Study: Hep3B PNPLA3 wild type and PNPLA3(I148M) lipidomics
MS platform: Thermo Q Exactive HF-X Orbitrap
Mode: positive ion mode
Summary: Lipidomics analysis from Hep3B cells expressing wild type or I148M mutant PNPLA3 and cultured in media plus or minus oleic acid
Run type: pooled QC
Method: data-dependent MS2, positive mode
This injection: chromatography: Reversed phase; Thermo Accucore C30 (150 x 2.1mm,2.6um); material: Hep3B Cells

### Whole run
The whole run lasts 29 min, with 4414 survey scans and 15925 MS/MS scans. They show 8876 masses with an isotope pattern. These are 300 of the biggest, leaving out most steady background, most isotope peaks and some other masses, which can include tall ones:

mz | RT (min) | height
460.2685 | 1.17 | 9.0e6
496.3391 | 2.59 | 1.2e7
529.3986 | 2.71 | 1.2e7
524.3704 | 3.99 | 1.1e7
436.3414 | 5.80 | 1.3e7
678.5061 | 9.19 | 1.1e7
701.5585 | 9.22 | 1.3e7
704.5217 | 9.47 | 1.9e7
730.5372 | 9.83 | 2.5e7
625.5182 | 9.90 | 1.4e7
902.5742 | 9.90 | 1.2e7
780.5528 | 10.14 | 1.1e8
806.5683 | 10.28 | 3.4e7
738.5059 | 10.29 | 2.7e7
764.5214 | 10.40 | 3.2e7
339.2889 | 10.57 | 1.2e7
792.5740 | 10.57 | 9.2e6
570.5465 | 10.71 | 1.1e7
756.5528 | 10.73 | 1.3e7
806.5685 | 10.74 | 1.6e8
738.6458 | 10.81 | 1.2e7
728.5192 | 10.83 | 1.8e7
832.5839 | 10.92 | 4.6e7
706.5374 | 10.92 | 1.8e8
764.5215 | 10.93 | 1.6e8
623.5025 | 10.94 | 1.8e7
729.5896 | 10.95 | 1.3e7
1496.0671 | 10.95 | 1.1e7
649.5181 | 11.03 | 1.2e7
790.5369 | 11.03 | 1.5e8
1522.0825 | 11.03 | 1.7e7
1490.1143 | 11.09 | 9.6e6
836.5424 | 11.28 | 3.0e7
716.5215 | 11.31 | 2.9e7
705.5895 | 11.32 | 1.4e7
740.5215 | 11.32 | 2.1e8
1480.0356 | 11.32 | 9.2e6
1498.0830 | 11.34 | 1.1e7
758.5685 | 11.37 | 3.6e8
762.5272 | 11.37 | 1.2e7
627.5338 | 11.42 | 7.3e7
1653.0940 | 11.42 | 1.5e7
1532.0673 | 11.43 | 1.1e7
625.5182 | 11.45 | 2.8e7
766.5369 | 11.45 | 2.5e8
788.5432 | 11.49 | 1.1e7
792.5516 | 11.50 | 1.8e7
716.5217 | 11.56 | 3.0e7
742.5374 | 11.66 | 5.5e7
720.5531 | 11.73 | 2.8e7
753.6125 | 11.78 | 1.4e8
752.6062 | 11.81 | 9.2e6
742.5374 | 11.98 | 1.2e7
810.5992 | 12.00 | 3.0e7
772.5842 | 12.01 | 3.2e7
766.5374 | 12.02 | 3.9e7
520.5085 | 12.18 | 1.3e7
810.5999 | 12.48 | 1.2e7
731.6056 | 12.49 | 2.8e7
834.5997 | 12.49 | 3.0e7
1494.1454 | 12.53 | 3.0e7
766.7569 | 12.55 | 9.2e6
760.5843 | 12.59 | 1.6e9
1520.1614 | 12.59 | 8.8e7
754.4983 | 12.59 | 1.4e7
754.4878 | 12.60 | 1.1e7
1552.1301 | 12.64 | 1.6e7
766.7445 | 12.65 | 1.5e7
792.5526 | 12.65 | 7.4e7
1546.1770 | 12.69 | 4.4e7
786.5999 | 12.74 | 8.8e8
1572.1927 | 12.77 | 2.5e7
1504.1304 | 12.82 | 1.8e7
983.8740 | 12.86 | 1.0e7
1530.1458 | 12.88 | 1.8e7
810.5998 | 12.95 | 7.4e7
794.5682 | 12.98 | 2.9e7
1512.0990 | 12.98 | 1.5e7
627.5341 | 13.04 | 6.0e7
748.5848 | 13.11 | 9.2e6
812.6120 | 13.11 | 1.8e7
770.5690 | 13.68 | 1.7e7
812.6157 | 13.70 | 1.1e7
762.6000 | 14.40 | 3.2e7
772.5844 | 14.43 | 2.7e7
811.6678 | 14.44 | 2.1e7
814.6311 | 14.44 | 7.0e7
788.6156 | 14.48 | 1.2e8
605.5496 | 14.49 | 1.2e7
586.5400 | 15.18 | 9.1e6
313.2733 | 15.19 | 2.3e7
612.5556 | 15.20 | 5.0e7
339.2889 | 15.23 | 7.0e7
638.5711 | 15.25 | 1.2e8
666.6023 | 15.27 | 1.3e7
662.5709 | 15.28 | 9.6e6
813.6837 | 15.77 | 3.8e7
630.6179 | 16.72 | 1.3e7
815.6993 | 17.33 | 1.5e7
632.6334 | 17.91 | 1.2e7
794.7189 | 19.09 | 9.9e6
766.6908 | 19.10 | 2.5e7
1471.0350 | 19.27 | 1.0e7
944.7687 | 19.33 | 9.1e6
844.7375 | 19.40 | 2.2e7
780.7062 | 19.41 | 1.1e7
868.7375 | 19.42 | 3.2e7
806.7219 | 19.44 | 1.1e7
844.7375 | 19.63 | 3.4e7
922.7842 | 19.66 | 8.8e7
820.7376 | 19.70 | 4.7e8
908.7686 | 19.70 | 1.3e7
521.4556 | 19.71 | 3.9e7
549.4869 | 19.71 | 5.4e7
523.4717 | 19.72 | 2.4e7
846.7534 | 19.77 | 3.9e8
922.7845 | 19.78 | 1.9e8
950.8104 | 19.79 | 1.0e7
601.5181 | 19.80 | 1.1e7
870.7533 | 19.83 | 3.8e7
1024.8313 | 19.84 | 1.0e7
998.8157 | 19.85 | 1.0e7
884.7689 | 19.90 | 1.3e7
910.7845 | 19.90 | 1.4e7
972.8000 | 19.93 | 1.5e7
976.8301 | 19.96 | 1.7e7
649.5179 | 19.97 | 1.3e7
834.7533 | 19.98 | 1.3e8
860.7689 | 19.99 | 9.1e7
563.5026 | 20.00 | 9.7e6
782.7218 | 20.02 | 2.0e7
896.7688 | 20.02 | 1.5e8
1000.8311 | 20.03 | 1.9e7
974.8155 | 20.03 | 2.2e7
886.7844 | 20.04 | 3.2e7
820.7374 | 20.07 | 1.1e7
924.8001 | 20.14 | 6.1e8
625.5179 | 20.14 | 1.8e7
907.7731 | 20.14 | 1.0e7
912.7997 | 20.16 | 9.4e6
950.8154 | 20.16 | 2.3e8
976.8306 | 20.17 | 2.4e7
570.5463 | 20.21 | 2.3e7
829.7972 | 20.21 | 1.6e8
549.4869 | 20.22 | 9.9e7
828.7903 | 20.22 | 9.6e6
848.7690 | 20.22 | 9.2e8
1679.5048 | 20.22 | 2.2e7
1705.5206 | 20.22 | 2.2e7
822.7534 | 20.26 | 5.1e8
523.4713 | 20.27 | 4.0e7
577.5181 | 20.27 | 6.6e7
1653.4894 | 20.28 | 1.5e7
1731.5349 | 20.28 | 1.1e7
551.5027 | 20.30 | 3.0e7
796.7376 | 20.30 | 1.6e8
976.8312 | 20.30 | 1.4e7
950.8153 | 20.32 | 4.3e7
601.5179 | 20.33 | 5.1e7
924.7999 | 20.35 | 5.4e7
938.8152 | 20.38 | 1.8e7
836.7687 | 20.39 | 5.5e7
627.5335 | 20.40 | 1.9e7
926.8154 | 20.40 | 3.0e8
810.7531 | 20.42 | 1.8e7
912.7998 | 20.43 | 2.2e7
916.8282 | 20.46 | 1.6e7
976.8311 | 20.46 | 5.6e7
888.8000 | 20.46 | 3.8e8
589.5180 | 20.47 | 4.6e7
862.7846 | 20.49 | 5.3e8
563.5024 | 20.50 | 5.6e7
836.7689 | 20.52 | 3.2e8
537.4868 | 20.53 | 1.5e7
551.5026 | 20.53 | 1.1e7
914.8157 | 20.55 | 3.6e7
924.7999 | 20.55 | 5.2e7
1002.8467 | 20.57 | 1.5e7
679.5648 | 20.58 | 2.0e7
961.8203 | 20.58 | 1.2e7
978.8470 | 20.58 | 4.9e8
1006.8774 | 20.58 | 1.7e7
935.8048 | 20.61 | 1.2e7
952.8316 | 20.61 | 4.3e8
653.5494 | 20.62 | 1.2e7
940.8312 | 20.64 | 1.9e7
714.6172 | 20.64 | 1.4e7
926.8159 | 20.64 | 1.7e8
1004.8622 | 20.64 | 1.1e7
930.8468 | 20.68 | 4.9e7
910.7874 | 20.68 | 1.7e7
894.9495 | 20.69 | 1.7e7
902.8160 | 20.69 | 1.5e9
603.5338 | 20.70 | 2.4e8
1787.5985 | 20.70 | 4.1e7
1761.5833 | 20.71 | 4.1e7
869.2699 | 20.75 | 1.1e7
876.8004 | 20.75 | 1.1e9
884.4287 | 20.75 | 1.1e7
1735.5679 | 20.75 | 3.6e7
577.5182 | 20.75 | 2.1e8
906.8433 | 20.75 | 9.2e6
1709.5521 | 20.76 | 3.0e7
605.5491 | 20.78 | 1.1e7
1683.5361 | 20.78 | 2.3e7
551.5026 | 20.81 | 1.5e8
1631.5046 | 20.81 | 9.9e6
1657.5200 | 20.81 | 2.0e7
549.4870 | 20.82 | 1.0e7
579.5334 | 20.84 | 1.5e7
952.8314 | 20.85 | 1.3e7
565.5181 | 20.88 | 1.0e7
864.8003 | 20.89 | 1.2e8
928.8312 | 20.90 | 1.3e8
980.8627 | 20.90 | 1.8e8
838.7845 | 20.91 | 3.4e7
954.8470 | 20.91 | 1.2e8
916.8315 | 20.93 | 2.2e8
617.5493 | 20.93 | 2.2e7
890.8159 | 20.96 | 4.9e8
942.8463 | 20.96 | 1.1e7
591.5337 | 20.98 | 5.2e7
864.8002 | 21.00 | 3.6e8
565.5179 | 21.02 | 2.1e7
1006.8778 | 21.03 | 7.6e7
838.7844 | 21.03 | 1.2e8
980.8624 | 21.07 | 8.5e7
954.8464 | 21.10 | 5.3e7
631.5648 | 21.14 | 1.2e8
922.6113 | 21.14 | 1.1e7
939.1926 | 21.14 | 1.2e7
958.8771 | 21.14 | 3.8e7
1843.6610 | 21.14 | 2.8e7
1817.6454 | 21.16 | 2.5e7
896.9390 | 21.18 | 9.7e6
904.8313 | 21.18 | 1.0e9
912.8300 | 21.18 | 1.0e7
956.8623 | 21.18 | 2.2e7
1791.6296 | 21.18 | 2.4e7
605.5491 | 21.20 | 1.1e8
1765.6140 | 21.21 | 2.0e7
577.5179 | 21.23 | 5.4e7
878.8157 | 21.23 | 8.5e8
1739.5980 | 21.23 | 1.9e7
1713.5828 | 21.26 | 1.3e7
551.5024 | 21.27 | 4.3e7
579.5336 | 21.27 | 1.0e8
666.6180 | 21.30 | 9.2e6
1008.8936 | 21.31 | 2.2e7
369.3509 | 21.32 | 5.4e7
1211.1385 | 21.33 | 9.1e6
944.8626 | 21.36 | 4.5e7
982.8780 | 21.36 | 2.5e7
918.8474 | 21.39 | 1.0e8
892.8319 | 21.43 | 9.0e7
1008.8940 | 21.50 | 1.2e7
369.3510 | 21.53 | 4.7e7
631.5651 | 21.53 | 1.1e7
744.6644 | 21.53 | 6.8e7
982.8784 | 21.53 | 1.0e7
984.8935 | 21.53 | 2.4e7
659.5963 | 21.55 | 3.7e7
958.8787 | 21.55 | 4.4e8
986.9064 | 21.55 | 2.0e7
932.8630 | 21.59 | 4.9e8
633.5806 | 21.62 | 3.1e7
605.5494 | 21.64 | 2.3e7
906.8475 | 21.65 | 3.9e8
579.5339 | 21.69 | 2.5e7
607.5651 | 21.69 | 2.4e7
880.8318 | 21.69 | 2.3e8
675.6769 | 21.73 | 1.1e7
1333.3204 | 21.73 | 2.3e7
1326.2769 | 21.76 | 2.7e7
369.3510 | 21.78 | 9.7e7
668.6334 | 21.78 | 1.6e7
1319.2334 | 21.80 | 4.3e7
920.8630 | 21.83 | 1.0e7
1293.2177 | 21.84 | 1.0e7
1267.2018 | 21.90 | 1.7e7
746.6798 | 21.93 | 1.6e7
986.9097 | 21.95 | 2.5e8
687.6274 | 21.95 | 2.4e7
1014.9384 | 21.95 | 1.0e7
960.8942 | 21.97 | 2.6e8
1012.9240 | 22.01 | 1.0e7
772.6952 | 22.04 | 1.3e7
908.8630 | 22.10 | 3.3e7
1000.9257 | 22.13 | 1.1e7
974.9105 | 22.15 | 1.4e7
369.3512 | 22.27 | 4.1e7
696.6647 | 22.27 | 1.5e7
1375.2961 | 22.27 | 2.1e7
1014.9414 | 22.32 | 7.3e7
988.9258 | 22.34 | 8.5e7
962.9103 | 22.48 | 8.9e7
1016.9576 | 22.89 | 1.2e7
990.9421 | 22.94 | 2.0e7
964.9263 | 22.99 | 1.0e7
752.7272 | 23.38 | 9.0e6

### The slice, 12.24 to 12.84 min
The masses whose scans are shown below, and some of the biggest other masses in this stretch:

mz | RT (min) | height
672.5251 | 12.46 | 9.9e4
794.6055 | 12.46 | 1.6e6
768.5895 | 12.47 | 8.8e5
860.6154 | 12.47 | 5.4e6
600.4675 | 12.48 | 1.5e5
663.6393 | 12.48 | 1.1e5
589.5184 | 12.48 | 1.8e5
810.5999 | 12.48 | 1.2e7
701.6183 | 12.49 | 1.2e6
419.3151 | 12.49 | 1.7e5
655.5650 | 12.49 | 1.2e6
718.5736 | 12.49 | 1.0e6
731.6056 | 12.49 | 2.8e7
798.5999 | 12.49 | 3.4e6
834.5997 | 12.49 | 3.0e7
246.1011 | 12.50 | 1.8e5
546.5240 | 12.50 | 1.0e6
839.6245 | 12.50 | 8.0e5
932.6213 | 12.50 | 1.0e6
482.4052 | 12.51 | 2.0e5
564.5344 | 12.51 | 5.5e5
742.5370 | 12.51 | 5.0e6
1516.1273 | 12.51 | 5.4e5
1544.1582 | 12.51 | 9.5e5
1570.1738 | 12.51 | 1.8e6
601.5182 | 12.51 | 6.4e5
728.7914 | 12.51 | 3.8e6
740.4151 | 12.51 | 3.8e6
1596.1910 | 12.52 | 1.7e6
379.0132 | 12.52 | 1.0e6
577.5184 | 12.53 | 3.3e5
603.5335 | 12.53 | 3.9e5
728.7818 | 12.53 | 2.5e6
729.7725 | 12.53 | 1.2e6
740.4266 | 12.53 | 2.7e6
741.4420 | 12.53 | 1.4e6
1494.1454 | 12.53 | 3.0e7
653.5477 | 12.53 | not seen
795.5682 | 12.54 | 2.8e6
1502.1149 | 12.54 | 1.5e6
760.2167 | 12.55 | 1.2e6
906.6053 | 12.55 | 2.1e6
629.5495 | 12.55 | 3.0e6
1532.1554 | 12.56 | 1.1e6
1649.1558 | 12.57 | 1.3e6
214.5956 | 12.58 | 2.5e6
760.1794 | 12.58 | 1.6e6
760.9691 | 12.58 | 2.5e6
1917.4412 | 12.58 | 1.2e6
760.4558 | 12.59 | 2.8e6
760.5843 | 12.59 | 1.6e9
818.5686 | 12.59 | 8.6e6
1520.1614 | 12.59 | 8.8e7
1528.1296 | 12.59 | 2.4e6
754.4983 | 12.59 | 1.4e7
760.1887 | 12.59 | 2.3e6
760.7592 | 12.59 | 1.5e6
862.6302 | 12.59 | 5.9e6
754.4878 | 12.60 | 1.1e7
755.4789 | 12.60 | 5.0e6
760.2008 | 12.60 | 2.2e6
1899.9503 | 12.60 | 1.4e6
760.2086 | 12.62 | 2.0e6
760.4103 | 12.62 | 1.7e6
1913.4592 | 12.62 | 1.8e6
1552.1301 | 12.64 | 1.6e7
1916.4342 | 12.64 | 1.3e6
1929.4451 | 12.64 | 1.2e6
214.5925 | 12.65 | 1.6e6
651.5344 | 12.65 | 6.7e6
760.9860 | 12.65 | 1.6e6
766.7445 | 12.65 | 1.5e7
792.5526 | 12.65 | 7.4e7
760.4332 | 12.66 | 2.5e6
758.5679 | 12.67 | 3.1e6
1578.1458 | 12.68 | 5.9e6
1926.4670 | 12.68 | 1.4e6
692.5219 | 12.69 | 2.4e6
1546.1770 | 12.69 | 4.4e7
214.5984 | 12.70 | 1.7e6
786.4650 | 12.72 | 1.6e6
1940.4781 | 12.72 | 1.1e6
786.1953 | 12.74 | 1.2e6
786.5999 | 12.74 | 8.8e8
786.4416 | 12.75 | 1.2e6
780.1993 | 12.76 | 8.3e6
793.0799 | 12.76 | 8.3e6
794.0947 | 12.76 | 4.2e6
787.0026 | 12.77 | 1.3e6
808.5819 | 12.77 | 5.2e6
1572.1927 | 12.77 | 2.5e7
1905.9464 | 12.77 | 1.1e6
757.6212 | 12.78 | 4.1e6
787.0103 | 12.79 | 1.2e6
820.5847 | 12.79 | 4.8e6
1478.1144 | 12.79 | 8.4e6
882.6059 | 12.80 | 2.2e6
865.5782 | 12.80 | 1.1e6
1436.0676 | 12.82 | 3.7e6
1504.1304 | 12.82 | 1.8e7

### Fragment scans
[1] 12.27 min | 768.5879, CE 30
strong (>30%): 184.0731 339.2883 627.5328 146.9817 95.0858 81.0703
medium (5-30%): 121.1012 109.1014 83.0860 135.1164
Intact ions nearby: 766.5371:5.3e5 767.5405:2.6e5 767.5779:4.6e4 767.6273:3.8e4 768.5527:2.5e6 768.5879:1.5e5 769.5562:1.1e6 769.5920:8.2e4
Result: Ion C44H83NO7P+, likely [M+H]+ of C44H82NO7P; structure open. The spectrum may be mixed.
Peak assignments:
81.0703 C6H9+
83.0860 C6H11+
95.0858 C7H11+
109.1014 C8H13+
121.1012 C9H13+
135.1164 C10H15+
184.0731 C5H15NO4P+

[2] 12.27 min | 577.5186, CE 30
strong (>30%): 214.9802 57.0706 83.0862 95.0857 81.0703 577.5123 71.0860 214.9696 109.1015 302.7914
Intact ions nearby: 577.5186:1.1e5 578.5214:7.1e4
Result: Ion formula probably C37H69O4+. Some main peaks are unassigned, so the spectrum may be mixed.

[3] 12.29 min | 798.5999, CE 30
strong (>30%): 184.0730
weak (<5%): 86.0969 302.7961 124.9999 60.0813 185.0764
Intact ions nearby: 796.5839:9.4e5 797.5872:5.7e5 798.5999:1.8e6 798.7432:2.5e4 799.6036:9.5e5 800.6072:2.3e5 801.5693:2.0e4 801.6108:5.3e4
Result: Composition C45H85NO8P+; not identified further. Likely class: Glycerophospholipids.
Peak assignments:
184.0730 C5H15NO4P+

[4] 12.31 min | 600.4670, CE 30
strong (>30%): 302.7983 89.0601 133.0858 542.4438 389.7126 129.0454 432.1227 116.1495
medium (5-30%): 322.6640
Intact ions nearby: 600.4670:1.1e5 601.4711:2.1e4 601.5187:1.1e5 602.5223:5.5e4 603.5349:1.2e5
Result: Composition C30H66NO10+; not identified further. Some main peaks are unassigned, so the spectrum may be mixed.

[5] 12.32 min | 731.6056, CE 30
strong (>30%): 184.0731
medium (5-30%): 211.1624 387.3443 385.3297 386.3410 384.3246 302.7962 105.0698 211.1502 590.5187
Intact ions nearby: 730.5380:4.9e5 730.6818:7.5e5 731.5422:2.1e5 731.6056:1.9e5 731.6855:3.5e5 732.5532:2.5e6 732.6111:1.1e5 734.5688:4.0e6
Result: Composition C41H84N2O6P+; not identified further. Likely class: Sphingolipids.
Peak assignments:
105.0698 C8H9+
184.0731 C5H15NO4P+

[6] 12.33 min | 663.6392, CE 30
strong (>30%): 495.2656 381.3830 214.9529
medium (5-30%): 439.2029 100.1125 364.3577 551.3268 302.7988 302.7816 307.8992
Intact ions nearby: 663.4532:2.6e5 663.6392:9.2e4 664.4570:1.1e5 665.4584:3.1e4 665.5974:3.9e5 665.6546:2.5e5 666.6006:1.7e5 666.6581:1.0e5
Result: Composition C42H83N2O3+; not identified further. Another ion of the same compound would help confirm this. Some main peaks are unassigned, so the spectrum may be mixed. The spectrum may be mixed.

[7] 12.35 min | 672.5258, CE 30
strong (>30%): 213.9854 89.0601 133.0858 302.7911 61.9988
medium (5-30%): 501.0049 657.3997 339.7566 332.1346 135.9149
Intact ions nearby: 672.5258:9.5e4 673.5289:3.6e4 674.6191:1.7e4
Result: No confident formula. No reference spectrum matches.

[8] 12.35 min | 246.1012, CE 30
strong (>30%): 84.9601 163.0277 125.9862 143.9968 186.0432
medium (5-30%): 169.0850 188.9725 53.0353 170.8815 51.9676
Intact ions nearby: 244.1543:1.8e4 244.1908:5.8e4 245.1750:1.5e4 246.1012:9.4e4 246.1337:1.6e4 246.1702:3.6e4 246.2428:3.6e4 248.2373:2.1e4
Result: Likely calcium adduct ion: CaC9H20NO4+.

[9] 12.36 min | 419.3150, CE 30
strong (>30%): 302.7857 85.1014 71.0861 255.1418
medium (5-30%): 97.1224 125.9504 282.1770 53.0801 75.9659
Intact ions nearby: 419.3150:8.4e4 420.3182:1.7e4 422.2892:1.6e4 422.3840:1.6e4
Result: Ion formula probably C26H43O4+. Some main peaks are unassigned, so the spectrum may be mixed.

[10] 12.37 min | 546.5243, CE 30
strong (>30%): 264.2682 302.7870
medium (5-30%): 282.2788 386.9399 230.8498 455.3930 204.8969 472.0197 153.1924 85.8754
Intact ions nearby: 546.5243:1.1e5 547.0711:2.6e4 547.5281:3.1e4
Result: The fragments point to ceramide: Cer 18:1;O2/18:1, C36H69NO3, [M+H-H2O]+. Double-bond positions are not determined.
Peak assignments:
264.2682 C18H34N+
282.2788 C18H36NO+

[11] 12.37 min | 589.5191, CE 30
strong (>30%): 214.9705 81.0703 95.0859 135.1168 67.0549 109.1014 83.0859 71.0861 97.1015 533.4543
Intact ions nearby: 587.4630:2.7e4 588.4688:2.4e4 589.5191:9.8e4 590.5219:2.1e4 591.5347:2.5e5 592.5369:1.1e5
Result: Composition C38H69O4+; not identified further. This scan alone may not settle the call.
Peak assignments:
67.0549 C5H7+
71.0861 C5H11+
81.0703 C6H9+
83.0859 C6H11+
95.0859 C7H11+
97.1015 C7H13+
109.1014 C8H13+
135.1168 C10H15+

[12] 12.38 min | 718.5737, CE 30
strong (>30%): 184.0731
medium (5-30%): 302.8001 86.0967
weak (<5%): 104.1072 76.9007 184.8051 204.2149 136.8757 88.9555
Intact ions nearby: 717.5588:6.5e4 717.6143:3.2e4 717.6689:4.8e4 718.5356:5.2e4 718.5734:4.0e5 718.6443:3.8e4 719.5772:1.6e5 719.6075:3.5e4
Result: Lipid: PC O-32:1 (C40H80NO7P, [M+H]+).
Peak assignments:
86.0967 C5H12N+
184.0731 C5H15NO4P+

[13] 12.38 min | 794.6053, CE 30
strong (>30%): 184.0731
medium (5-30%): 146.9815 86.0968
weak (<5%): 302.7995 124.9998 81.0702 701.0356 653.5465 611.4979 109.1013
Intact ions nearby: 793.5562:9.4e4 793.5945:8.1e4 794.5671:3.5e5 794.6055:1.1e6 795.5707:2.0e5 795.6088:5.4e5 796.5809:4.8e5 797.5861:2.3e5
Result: Ion C46H85NO7P+, likely [M+H]+ of C46H84NO7P; structure open.
Peak assignments:
86.0968 C5H12N+
184.0731 C5H15NO4P+

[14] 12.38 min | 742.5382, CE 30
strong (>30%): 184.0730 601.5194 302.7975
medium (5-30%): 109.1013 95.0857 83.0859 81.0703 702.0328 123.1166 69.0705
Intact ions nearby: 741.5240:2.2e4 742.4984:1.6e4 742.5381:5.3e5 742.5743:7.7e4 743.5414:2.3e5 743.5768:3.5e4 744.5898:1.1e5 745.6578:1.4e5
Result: Composition C41H77NO8P+; not identified further.
Peak assignments:
69.0705 C5H9+
81.0703 C6H9+
83.0859 C6H11+
95.0857 C7H11+
109.1013 C8H13+
123.1166 C9H15+
184.0730 C5H15NO4P+
601.5194 C39H69O4+

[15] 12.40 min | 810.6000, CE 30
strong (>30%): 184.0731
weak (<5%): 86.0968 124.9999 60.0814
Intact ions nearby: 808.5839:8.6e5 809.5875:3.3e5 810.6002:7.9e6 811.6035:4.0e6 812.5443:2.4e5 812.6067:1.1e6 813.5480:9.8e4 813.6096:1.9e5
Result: Ion C46H85NO8P+, likely [M+H]+ of C46H84NO8P; structure open.
Peak assignments:
184.0731 C5H15NO4P+

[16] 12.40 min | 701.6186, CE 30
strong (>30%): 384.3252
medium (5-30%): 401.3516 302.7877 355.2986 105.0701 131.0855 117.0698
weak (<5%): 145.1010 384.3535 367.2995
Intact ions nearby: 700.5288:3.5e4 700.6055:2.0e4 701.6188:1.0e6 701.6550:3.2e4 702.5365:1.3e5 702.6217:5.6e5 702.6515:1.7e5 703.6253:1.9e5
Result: Ion formula probably C44H81N2O4+. Likely class: Fatty Acyls.
Peak assignments:
105.0701 C8H9+
117.0698 C9H9+
131.0855 C10H11+
145.1010 C11H13+
Structure candidates for C44H80N2O4 [M+H]+, most likely first:
CCCCCCC(O)CCCCCCCCCCC(=O)NCc1cccc(CNC(=O)CCCCCCCCCCC(O)CCCCCC)c1, p=50%
other, p=50%

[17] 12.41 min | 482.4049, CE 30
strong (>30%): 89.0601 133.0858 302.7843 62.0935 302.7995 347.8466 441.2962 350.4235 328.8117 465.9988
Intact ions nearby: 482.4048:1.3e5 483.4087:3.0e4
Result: Ion formula probably C25H56NO7+. The call may need more than this one scan. Some main peaks are unassigned, so the spectrum may be mixed.

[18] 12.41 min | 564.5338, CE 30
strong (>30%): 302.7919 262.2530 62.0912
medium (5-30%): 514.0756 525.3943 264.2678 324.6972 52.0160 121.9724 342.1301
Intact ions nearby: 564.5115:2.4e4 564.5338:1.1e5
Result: Ion formula probably C36H70NO3+. Another ion of the same compound would help confirm this. Some main peaks are unassigned, so the spectrum may be mixed.

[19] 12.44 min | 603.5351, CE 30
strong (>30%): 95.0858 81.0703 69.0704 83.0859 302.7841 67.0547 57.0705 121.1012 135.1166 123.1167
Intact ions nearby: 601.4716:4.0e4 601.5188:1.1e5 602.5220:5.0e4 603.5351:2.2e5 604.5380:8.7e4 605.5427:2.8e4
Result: Tentative formulas, best first: C39H71O4+ 0.57. If right, neutral C39H70O4, [M+H]+. Assuming C39H71O4+: fragments: 135.1166 C10H15+, 123.1167 C9H15+, 121.1012 C9H13+, 95.0858 C7H11+, 83.0859 C6H11+, 81.0703 C6H9+, 69.0704 C5H9+, 67.0547 C5H7+, 57.0705 C4H9+. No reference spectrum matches.

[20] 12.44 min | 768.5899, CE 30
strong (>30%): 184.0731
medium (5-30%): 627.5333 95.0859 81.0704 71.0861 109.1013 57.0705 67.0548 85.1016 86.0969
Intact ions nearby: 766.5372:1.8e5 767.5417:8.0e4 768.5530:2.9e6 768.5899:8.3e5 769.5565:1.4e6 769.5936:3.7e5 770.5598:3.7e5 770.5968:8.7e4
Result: Ion formula probably C44H83NO7P+. Likely class: Glycerophospholipids. The spectrum may be mixed.
Peak assignments:
57.0705 C4H9+
67.0548 C5H7+
71.0861 C5H11+
81.0704 C6H9+
85.1016 C6H13+
86.0969 C5H12N+
95.0859 C7H11+
109.1013 C8H13+
184.0731 C5H15NO4P+

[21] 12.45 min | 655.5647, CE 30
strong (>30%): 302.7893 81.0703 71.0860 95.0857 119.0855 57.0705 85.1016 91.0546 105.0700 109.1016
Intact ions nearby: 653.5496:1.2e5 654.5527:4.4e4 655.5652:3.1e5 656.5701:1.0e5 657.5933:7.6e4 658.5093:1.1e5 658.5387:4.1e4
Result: No confident formula. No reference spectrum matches.

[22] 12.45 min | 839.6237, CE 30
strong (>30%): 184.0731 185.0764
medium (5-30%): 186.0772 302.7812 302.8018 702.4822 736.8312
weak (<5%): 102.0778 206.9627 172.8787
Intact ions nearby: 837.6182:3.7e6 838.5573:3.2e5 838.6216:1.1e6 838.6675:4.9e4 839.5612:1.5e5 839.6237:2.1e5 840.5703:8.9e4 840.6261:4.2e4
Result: Ion formula probably C47H88N2O8P+.
Peak assignments:
184.0731 C5H15NO4P+

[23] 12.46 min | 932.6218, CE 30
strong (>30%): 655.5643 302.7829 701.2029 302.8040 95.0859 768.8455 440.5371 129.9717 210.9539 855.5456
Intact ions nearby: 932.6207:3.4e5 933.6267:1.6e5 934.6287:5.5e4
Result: Lipid: PI 40:4 (C49H87O13P, [M+NH4]+).
Peak assignments:
95.0859 C7H11+

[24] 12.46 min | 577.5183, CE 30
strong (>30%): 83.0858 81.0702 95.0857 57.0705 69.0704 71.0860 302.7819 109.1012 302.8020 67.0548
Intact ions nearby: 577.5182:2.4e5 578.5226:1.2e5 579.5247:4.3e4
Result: Ion formula probably C37H69O4+.
Peak assignments:
57.0705 C4H9+
67.0548 C5H7+
69.0704 C5H9+
71.0860 C5H11+
81.0702 C6H9+
83.0858 C6H11+
95.0857 C7H11+
109.1012 C8H13+

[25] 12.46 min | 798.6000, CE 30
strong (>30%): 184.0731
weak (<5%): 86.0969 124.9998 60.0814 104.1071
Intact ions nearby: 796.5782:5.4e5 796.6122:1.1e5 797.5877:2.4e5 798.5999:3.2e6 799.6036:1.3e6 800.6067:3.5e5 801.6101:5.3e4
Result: Composition C45H85NO8P+; not identified further.
Peak assignments:
86.0969 C5H12N+
184.0731 C5H15NO4P+

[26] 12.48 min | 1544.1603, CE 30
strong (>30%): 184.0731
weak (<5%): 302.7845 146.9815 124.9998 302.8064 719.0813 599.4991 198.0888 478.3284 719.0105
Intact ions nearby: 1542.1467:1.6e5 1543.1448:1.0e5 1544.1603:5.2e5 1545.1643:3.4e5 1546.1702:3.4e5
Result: Ion formula probably C86H165N2O16P2+.
Peak assignments:
184.0731 C5H15NO4P+

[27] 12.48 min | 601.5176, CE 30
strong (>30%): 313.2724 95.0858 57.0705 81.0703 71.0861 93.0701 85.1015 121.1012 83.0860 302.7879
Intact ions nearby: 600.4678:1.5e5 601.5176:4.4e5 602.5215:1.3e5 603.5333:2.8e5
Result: No confident formula. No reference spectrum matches.

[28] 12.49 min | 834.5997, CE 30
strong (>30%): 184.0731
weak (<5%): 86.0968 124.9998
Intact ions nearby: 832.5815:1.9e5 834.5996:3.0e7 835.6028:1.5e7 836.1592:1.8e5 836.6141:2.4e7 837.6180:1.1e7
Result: Ion C48H85NO8P+, likely [M+H]+ of C48H84NO8P; structure open. Likely class: Glycerophospholipids.
Peak assignments:
86.0968 C5H12N+
184.0731 C5H15NO4P+

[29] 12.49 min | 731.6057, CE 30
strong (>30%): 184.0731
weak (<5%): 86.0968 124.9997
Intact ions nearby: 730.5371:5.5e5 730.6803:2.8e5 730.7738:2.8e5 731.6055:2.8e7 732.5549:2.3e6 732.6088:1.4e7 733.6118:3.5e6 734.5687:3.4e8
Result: Composition C41H84N2O6P+; not identified further.
Peak assignments:
184.0731 C5H15NO4P+

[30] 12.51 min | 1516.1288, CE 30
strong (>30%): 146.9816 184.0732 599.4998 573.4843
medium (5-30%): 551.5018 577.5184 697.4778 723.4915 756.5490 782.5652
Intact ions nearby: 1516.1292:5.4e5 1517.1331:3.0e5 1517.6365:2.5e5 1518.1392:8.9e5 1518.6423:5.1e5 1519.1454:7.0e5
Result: Composition C84H161N2O16P2+; not identified further. Another ion of the same compound would help confirm this. Some main peaks are unassigned, so the spectrum may be mixed.

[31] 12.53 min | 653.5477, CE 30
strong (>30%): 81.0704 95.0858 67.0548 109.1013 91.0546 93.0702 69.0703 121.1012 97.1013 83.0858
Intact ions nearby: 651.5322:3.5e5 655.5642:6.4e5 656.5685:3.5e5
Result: Ion C43H73O4+, likely [M+H-H2O]+ of C43H74O5; structure open.
Peak assignments:
67.0548 C5H7+
69.0703 C5H9+
81.0704 C6H9+
83.0858 C6H11+
91.0546 C7H7+
93.0702 C7H9+
95.0858 C7H11+
97.1013 C7H13+
109.1013 C8H13+
121.1012 C9H13+

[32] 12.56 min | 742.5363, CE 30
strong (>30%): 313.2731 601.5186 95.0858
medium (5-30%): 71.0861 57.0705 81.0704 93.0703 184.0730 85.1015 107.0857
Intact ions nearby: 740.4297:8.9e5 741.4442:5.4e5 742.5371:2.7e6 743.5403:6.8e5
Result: Composition C41H77NO8P+; not identified further. Likely class: Glycerophospholipids.
Peak assignments:
57.0705 C4H9+
71.0861 C5H11+
81.0704 C6H9+
85.1015 C6H13+
93.0703 C7H9+
95.0858 C7H11+
107.0857 C8H11+
184.0730 C5H15NO4P+
601.5186 C39H69O4+

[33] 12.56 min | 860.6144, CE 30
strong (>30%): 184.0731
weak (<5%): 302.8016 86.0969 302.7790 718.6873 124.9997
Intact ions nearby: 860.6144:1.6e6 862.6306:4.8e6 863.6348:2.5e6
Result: Lipid: PC 42:7 (C50H86NO8P, [M+H]+).
Peak assignments:
184.0731 C5H15NO4P+

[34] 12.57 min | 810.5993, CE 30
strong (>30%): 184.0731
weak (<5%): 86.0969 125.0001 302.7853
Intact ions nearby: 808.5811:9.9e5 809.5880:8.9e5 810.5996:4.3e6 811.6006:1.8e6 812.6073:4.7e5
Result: Ion C46H85NO8P+, likely [M+H]+ of C46H84NO8P; structure open.
Peak assignments:
184.0731 C5H15NO4P+

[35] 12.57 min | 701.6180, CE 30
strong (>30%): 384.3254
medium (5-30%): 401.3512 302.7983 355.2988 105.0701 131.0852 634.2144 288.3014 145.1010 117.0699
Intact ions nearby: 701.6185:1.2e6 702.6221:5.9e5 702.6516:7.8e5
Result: Ion formula probably C44H81N2O4+.

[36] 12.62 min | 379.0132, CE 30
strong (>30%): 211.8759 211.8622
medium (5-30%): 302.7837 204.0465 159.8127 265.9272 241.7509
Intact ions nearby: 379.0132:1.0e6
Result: Likely inorganic or metal-containing ion.

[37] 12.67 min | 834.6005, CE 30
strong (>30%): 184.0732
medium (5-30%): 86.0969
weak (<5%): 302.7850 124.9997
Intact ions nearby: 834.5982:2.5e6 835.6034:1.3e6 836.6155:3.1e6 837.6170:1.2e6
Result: Ion C48H85NO8P+, likely [M+H]+ of C48H84NO8P; structure open.
Peak assignments:
86.0969 C5H12N+
184.0732 C5H15NO4P+

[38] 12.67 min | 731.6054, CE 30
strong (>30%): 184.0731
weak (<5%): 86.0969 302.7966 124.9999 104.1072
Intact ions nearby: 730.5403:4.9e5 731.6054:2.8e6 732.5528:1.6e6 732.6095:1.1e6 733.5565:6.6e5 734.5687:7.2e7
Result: Lipid: SM 36:1;O2 (C41H83N2O6P, [M+H]+). Only the total of carbons and double bonds is known.
Peak assignments:
184.0731 C5H15NO4P+

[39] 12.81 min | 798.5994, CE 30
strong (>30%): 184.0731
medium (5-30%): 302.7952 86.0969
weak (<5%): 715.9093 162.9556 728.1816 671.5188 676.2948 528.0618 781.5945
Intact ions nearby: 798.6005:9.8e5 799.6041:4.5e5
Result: Formula only (level 4): ion C45H85NO8P+; adduct uncertain.
Peak assignments:
86.0969 C5H12N+
184.0731 C5H15NO4P+

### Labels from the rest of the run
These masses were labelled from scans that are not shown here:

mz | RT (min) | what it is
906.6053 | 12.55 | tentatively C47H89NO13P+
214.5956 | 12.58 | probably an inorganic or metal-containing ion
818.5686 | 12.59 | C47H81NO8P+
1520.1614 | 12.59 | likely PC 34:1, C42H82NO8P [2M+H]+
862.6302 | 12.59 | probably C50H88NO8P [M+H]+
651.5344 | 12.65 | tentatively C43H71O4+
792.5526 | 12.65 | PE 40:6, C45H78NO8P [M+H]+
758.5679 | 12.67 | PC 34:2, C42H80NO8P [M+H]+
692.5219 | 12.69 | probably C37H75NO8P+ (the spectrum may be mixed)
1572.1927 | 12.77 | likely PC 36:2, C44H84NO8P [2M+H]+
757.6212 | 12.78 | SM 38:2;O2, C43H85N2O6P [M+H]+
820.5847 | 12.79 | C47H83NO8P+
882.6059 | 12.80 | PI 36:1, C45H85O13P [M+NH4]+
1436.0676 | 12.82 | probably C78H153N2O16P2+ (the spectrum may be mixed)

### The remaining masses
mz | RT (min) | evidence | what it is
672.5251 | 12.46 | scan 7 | unknown
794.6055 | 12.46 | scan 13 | probably C46H84NO7P [M+H]+
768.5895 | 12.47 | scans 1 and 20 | probably C44H82NO7P [M+H]+ (the spectrum may be mixed)
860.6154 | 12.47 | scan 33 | PC 42:7, C50H86NO8P [M+H]+
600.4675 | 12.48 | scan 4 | probably C30H66NO10+ (the spectrum may be mixed)
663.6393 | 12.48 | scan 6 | probably C42H83N2O3+ (the spectrum may be mixed)
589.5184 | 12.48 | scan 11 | probably C38H69O4+
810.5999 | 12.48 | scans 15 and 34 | probably C46H84NO8P [M+H]+
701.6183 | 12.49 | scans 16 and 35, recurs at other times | tentatively C44H81N2O4+ (perhaps background, or a peak's tail)
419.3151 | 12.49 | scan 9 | tentatively C26H43O4+ (the spectrum may be mixed)
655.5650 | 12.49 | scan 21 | unknown
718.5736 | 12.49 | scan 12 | PC O-32:1, C40H80NO7P [M+H]+
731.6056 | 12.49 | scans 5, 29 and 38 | SM 36:1;O2, C41H83N2O6P [M+H]+
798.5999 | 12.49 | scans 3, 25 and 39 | C45H85NO8P+
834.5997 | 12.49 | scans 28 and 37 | probably C48H84NO8P [M+H]+
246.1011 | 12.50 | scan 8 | probably a calcium adduct ion
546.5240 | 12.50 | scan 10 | Cer 18:1;O2/18:1, C36H69NO3 [M+H-H2O]+
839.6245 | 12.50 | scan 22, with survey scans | probably an isotope peak of 836.6143, and not the ion that its scan alone suggests
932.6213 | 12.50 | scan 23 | PI 40:4, C49H87O13P [M+NH4]+
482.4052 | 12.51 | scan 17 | tentatively C25H56NO7+ (the spectrum may be mixed)
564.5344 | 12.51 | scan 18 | tentatively C36H70NO3+ (the spectrum may be mixed)
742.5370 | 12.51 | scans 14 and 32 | C41H77NO8P+
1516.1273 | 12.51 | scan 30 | probably C84H161N2O16P2+ (the spectrum may be mixed)
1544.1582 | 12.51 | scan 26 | tentatively C86H165N2O16P2+
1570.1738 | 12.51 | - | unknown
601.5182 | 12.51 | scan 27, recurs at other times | unknown (perhaps background, or a peak's tail)
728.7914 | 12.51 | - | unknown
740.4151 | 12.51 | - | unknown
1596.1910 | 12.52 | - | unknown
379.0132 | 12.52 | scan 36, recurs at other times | probably an inorganic or metal-containing ion (perhaps background, or a peak's tail)
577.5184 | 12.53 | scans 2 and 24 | tentatively C37H69O4+ (the spectrum may be mixed)
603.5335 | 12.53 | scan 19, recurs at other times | unknown (perhaps background, or a peak's tail)
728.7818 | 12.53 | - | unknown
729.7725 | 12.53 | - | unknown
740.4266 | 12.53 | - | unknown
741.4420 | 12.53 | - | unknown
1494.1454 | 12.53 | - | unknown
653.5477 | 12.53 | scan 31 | probably C43H74O5 [M+H-H2O]+ (not in the survey scan, so doubtful)
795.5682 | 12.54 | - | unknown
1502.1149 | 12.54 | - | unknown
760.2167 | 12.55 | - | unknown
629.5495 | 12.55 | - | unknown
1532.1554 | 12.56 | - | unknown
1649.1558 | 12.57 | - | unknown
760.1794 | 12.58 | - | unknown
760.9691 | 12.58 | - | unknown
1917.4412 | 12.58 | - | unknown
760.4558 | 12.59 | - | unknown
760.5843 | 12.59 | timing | probably [M+H]+ of the molecule that gives 1520.1614 (likely PC 34:1)
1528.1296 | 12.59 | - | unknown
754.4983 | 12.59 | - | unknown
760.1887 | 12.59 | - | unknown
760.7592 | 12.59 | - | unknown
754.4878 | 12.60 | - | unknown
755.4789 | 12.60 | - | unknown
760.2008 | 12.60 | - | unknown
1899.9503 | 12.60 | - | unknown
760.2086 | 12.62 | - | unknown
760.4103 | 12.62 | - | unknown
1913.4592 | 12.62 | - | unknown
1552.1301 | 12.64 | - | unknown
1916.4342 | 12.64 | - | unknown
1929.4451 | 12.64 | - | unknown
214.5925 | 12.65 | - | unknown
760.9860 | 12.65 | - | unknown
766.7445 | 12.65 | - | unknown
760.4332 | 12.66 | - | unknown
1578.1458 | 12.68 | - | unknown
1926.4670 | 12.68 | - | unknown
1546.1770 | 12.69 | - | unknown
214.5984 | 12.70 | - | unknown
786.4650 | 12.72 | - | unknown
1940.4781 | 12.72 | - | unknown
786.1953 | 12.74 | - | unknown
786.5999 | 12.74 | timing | probably [M+H]+ of the molecule that gives 1572.1927 (likely PC 36:2)
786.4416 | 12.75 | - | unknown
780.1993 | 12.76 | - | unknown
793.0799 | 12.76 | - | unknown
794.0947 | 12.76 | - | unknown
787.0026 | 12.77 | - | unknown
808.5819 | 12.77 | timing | probably [M+Na]+ of the molecule that gives 1572.1927 (likely PC 36:2)
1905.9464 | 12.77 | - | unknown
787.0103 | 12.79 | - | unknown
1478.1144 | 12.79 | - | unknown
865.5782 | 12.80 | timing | probably [M+H]+ of the molecule that gives 882.6059 (PI 36:1)
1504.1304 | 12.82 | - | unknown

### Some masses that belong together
- At 12.59 min, 2 masses probably come from one molecule, likely PC 34:1 (C42H82NO8P): 1520.1614 [2M+H]+ and 760.5843 [M+H]+.
- At 12.77 min, 3 masses probably come from one molecule, likely PC 36:2 (C44H84NO8P): 1572.1927 [2M+H]+, 786.5999 [M+H]+ and 808.5819 [M+Na]+.
- At 12.80 min, 2 masses probably come from one molecule, PI 36:1 (C45H85O13P): 882.6059 [M+NH4]+ and 865.5782 [M+H]+.